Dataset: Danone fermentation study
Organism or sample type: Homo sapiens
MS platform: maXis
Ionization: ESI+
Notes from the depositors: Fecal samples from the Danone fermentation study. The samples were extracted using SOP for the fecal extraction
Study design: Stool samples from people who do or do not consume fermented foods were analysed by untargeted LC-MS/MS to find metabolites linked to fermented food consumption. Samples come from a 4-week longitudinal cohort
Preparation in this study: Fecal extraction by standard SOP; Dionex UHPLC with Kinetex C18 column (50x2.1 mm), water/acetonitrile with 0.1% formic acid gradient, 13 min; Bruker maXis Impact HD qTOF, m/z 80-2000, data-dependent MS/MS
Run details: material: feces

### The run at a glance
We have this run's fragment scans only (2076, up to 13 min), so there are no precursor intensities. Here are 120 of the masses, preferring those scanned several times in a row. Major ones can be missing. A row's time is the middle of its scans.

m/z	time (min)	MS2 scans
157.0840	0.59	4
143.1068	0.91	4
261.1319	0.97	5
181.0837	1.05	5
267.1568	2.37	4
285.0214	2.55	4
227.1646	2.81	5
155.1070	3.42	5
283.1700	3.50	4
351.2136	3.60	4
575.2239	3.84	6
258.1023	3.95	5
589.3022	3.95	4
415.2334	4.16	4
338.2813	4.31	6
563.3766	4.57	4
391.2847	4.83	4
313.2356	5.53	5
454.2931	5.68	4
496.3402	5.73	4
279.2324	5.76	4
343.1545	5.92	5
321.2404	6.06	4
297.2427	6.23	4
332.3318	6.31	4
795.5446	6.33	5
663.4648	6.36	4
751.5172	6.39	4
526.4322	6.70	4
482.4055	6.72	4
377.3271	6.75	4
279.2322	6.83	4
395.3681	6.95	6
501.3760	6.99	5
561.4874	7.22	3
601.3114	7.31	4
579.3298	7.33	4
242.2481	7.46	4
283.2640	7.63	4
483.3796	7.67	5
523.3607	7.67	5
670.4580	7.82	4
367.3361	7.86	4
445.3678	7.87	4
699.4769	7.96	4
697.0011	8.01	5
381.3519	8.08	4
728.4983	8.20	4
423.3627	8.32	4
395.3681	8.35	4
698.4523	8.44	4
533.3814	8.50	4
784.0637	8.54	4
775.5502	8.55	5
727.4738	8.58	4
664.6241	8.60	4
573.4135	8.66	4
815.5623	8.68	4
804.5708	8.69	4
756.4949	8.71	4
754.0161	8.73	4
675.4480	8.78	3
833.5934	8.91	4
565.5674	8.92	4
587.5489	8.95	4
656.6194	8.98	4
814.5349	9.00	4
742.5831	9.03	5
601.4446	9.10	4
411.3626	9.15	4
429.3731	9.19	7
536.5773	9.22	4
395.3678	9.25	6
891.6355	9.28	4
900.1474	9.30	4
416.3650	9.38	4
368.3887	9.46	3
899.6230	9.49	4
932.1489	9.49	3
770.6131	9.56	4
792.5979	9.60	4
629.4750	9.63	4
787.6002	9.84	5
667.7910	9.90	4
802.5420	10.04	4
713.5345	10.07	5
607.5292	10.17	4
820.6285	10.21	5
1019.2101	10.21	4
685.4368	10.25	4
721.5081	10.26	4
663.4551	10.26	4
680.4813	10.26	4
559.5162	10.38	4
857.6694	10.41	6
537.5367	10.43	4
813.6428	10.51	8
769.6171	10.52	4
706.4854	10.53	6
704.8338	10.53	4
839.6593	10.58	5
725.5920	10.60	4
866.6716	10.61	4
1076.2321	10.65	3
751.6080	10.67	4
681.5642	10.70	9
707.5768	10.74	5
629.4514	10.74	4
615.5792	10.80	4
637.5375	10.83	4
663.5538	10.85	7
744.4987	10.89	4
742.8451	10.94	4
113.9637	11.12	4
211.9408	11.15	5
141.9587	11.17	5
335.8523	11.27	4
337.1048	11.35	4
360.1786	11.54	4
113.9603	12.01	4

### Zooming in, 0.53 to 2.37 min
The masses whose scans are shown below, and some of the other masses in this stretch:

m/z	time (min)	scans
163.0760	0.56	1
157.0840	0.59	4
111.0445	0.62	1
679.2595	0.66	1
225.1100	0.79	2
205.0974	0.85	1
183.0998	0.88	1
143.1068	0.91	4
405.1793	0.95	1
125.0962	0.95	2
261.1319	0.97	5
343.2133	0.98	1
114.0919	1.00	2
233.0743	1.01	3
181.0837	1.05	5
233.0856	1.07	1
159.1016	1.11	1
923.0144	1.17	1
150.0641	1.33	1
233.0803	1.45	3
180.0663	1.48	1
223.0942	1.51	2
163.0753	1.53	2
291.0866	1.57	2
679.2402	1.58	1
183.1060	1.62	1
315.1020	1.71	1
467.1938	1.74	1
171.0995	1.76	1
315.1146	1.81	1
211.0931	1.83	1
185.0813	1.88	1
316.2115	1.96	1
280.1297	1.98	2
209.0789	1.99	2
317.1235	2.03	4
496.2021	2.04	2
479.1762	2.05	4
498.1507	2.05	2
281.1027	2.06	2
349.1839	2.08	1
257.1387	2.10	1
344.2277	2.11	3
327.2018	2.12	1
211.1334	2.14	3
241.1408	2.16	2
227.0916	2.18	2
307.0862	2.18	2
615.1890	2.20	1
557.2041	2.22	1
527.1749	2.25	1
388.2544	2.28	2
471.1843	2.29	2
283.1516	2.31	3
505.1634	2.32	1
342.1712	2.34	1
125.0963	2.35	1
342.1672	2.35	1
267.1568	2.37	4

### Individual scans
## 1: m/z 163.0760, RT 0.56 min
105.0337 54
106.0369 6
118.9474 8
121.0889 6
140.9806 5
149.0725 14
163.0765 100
Best ion formula, uncertain: C10H11O2+. A better scan would help confirm this.
Chance of each structure: Allyl benzoate, C=CCOC(=O)c1ccccc1 as [M+H]+ (30%); Benzoylacetone, CC(=O)CC(=O)c1ccccc1 as [M+H]+ (9%); 3-hydroxypropyl benzoate, O=C(OCCCO)c1ccccc1 as [M+H-H2O]+ (5%); something else (56%)
Peaks: 105.0337 = C7H5O+ (loss of C3H6O); 163.0765 = C10H11O2+ precursor

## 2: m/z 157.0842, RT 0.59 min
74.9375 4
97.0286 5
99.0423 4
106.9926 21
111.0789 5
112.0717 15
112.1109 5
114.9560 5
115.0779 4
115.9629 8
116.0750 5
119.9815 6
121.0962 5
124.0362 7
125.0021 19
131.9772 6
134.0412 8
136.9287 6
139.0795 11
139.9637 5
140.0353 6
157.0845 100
Best ion formula, uncertain: C6H14NaO3+. This spectrum alone may not be enough to confirm it.

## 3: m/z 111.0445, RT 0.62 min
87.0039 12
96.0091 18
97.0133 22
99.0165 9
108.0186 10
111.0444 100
Best ion formula, uncertain: C6H7O2+. A better scan would help confirm this.

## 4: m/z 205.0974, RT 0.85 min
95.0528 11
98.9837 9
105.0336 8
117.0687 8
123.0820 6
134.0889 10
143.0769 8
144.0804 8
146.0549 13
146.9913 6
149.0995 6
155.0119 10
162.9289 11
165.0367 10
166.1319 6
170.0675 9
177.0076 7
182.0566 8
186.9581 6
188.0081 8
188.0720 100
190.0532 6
Likely formula C11H12N2O2 ([M+H]+, ion C11H13N2O2+).

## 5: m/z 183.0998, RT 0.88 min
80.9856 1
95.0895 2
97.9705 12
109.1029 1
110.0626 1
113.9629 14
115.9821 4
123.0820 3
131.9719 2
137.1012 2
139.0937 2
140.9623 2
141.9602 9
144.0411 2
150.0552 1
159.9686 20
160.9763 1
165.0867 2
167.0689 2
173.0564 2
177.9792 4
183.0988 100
Likely inorganic or metal-containing ion.

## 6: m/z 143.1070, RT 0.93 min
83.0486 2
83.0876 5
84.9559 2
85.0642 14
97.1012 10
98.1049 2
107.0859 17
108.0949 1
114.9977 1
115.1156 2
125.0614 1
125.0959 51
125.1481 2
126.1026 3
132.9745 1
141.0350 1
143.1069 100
Likely formula C8H14O2 ([M+H]+, ion C8H15O2+).
Peaks: 85.0642 = C5H9O+ (loss of C3H6O); 97.1012 = C7H13+ (loss of CH2O2); 107.0859 = C8H11+ (loss of 2 H2O); 125.0959 = C8H13O+ (loss of H2O); 143.1069 = C8H15O2+ precursor

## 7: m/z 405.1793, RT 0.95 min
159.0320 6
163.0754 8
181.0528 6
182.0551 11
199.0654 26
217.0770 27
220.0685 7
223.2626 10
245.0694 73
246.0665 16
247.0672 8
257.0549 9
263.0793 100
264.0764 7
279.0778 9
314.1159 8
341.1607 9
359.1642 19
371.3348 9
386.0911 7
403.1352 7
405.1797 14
Best ion formula, uncertain: C24H25N2O4+. A better scan would help confirm this.

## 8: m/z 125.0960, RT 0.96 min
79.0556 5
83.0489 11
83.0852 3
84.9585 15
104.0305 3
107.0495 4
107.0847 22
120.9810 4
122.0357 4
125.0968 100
Comes out with scan 6, and together they fit one molecule, C8H14O2, as [M+H]+ there and [M+H-H2O]+ here. That would make the ion C8H13O+.
Peaks: 83.0489 = C5H7O+ (loss of C3H6); 83.0852 = C6H11+ (loss of C2H2O); 107.0847 = C8H11+ (loss of H2O); 125.0968 = C8H13O+ precursor

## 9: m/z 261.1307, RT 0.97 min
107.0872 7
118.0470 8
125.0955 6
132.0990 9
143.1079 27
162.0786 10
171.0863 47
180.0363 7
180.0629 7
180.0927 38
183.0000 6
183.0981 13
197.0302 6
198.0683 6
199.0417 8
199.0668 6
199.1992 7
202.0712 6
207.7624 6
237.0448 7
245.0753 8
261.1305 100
Best ion formula, uncertain: C10H22NaO6+. This ion alone may not settle the call.

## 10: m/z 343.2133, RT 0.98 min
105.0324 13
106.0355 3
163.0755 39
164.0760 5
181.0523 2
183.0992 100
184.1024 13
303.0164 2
Ranked ion formulas (unconfirmed): C19H27N4O2+, score 0.18.

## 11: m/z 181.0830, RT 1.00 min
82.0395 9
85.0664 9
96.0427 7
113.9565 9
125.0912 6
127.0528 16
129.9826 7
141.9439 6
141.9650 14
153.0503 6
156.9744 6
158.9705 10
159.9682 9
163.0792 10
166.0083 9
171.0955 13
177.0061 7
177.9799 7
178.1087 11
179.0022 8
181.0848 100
Best ion formula, uncertain: C8H14NaO3+. This ion alone may not settle the call.

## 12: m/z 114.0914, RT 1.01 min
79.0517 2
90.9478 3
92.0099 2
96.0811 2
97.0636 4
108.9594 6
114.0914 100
Composition C6H12NO+; not identified further. A better scan would help confirm this.

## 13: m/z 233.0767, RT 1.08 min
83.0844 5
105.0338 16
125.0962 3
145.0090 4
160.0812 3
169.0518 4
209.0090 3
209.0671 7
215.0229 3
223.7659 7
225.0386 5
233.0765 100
Best ion formula, uncertain: C14H11F2O+.

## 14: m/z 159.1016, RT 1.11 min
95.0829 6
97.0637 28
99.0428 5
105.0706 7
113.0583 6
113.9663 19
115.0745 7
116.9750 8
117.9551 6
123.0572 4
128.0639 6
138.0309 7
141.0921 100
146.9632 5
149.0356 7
Composition C8H15O3+; not identified further. A better scan would help confirm this.

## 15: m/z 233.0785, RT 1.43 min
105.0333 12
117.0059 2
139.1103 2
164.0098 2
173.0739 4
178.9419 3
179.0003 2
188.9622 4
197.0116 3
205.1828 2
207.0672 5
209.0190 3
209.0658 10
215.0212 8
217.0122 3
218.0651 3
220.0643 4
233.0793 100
Composition C11H14NaO4+; not identified further. This ion alone may not settle the call.

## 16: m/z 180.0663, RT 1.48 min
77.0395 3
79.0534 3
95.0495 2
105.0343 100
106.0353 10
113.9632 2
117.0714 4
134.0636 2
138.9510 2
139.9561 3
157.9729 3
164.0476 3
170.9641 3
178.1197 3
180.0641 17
Composition C9H10NO3+; not identified further. A better scan would help confirm this.
Peaks: 105.0343 = C7H5O+ (loss of C2H5NO2); 180.0641 = C9H10NO3+ precursor

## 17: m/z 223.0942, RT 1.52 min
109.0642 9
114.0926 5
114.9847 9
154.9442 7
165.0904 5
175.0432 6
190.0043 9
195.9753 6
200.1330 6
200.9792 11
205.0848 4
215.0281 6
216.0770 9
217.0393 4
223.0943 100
Best ion formula, uncertain: C10H16NaO4+. A better scan would help confirm this.

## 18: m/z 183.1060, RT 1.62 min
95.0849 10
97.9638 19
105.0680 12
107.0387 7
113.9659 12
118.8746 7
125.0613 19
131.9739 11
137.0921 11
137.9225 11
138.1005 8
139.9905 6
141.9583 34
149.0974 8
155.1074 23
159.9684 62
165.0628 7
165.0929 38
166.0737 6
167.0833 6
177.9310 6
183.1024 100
Likely inorganic or metal-containing ion. A better scan would help confirm this.

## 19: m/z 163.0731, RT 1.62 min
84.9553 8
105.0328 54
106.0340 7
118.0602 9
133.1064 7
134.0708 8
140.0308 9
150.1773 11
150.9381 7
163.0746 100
Ranked ion formulas (unconfirmed): C6H7N6+, score 0.10. Low-mass fragments fit 134.0708 C7H8N3+.

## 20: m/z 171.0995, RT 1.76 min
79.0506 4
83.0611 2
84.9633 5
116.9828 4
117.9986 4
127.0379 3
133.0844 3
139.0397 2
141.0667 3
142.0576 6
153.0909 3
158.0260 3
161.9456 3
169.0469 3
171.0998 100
Best ion formula, uncertain: C7H16NaO3+. A better scan would help confirm this.

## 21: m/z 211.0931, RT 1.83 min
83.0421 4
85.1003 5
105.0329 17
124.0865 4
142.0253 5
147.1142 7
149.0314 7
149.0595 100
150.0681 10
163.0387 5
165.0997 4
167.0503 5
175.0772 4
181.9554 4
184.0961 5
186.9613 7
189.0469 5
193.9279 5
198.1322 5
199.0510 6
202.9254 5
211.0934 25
Best ion formula, uncertain: C9H16NaO4+. A better scan would help confirm this.

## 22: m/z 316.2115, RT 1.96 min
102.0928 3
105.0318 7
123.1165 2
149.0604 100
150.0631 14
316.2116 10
Best ion formula, uncertain: C16H30NO5+. A better scan would help confirm this.
Peaks: 149.0604 = C9H9O2+; 316.2116 = C16H30NO5+ precursor

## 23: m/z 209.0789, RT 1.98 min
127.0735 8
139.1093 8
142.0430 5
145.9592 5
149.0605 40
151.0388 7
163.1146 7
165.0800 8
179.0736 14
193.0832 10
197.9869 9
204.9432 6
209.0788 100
Best ion formula, uncertain: C9H14NaO4+. A better scan would help confirm this.

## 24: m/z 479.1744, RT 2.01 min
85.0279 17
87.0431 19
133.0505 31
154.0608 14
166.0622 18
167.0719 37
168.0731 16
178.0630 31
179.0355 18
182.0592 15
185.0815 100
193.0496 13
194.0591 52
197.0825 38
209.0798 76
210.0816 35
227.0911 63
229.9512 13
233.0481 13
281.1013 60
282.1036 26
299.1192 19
Likely formula C20H30O13 ([M+H]+, ion C20H31O13+). A better scan would help confirm this.
Chance of each structure for C20H30O13 [M+H]+: Kelampayoside A, COc1cc(OC2OC(COC3OCC(O)(CO)C3O)C(O)C(O)C2O)cc(OC)c1OC (9%); COc1cc(OC2OC(COC3OCC(O)C(O)C3O)C(O)C(O)C2O)cc(OC)c1OC (7%); something else (84%)
Peaks: 85.0279 = C4H5O2+; 87.0431 = C4H7O2+; 166.0622 = C9H10O3+•; 178.0630 = C10H10O3+•; 185.0815 = C9H13O4+; 193.0496 = C10H9O4+; 209.0798 = C11H13O4+; 227.0911 = C11H15O5+; 281.1013 = C14H17O6+ (loss of C6H14O7)

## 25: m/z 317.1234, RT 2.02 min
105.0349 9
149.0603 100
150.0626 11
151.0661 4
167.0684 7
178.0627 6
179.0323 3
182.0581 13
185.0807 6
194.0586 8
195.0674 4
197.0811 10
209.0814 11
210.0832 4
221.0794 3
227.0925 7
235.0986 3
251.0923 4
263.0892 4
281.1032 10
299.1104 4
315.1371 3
Best ion formula, uncertain: C14H21O8+. Possibly formed in the source.
Peaks: 149.0603 = C9H9O2+ (loss of C5H12O6); 182.0581 = C9H10O4+•; 185.0807 = C9H13O4+ (loss of C5H8O4); 197.0811 = C10H13O4+ (loss of C4H8O4); 209.0814 = C11H13O4+ (loss of C3H8O4); 251.0923 = C13H15O5+; 281.1032 = C14H17O6+ (loss of 2 H2O)

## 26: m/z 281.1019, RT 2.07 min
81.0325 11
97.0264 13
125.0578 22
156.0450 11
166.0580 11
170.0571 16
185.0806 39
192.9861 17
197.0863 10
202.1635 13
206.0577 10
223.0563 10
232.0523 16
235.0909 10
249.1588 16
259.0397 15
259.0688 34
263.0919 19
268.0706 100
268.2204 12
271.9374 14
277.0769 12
Best ion formula, uncertain: C14H17O6+. This spectrum alone may not be enough to confirm it. Some main peaks are unassigned, so the spectrum may be mixed.

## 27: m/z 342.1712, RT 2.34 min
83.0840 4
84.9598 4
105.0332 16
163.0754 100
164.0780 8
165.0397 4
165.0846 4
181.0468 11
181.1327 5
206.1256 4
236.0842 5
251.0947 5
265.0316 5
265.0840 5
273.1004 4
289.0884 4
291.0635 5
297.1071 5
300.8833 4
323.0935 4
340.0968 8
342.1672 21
Best ion formula, uncertain: C20H24NO4+.
Peaks: 105.0332 = C7H5O+; 163.0754 = C10H11O2+ (loss of C10H13NO2); 265.0840 = C17H13O3+; 342.1672 = C20H24NO4+ precursor

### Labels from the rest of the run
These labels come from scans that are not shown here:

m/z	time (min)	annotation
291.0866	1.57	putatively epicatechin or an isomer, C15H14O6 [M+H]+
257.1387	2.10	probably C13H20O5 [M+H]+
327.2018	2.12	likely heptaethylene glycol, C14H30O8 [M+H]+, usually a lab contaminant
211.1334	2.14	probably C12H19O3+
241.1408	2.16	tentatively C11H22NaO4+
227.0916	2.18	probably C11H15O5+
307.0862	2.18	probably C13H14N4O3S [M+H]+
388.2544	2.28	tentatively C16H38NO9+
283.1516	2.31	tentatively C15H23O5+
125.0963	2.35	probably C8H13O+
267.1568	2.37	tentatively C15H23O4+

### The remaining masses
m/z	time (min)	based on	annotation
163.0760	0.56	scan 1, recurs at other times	tentatively C10H11O2+ (perhaps background, or a peak's tail)
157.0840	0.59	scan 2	tentatively C6H14NaO3+
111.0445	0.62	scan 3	tentatively C6H7O2+
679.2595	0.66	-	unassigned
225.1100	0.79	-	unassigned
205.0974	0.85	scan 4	probably C11H12N2O2 [M+H]+
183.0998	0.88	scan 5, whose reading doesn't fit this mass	unassigned
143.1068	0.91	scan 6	probably C8H14O2 [M+H]+
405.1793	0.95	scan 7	tentatively C24H25N2O4+
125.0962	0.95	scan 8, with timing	probably [M+H-H2O]+ of the molecule that gives 143.1068 (C8H14O2)
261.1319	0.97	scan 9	tentatively C10H22NaO6+
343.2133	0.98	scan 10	unassigned
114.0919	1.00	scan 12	probably C6H12NO+
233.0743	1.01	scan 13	tentatively C14H11F2O+
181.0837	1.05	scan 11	tentatively C8H14NaO3+
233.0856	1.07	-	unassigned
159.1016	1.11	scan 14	probably C8H15O3+
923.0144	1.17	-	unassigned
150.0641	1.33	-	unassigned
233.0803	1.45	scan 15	probably C11H14NaO4+
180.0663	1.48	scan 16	probably C9H10NO3+
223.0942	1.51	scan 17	tentatively C10H16NaO4+
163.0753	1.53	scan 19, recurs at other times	unassigned (perhaps background, or a peak's tail)
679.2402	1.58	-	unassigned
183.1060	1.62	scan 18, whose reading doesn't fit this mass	unassigned
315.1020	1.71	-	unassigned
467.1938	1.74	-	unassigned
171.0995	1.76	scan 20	tentatively C7H16NaO3+
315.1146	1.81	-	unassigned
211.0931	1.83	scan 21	tentatively C9H16NaO4+
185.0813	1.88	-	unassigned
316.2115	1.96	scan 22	tentatively C16H30NO5+
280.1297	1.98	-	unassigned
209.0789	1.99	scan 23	tentatively C9H14NaO4+
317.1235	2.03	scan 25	tentatively C14H21O8+
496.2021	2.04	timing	probably [M+NH4]+ of the molecule that gives 479.1762 (C20H30O13)
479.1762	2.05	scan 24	probably C20H30O13 [M+H]+
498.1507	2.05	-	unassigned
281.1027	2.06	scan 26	tentatively C14H17O6+ (the spectrum may be mixed)
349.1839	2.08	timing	probably [M+Na]+ of the molecule that gives 327.2018 (likely heptaethylene glycol), usually a lab contaminant
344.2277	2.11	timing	probably [M+NH4]+ of the molecule that gives 327.2018 (likely heptaethylene glycol), usually a lab contaminant
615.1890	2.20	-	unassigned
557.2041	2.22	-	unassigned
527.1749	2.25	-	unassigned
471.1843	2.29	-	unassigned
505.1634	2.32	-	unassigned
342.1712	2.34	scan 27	tentatively C20H24NO4+
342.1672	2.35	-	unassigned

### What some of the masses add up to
- At 0.91 min, 2 masses probably come from one molecule, C8H14O2: 143.1068 [M+H]+ and 125.0962 [M+H-H2O]+.
- At 2.05 min, 2 masses probably come from one molecule, C20H30O13: 479.1762 [M+H]+ and 496.2021 [M+NH4]+.
- At 2.12 min, 3 masses probably come from one molecule, likely heptaethylene glycol (C14H30O8), usually a lab contaminant: 327.2018 [M+H]+, 349.1839 [M+Na]+ and 344.2277 [M+NH4]+.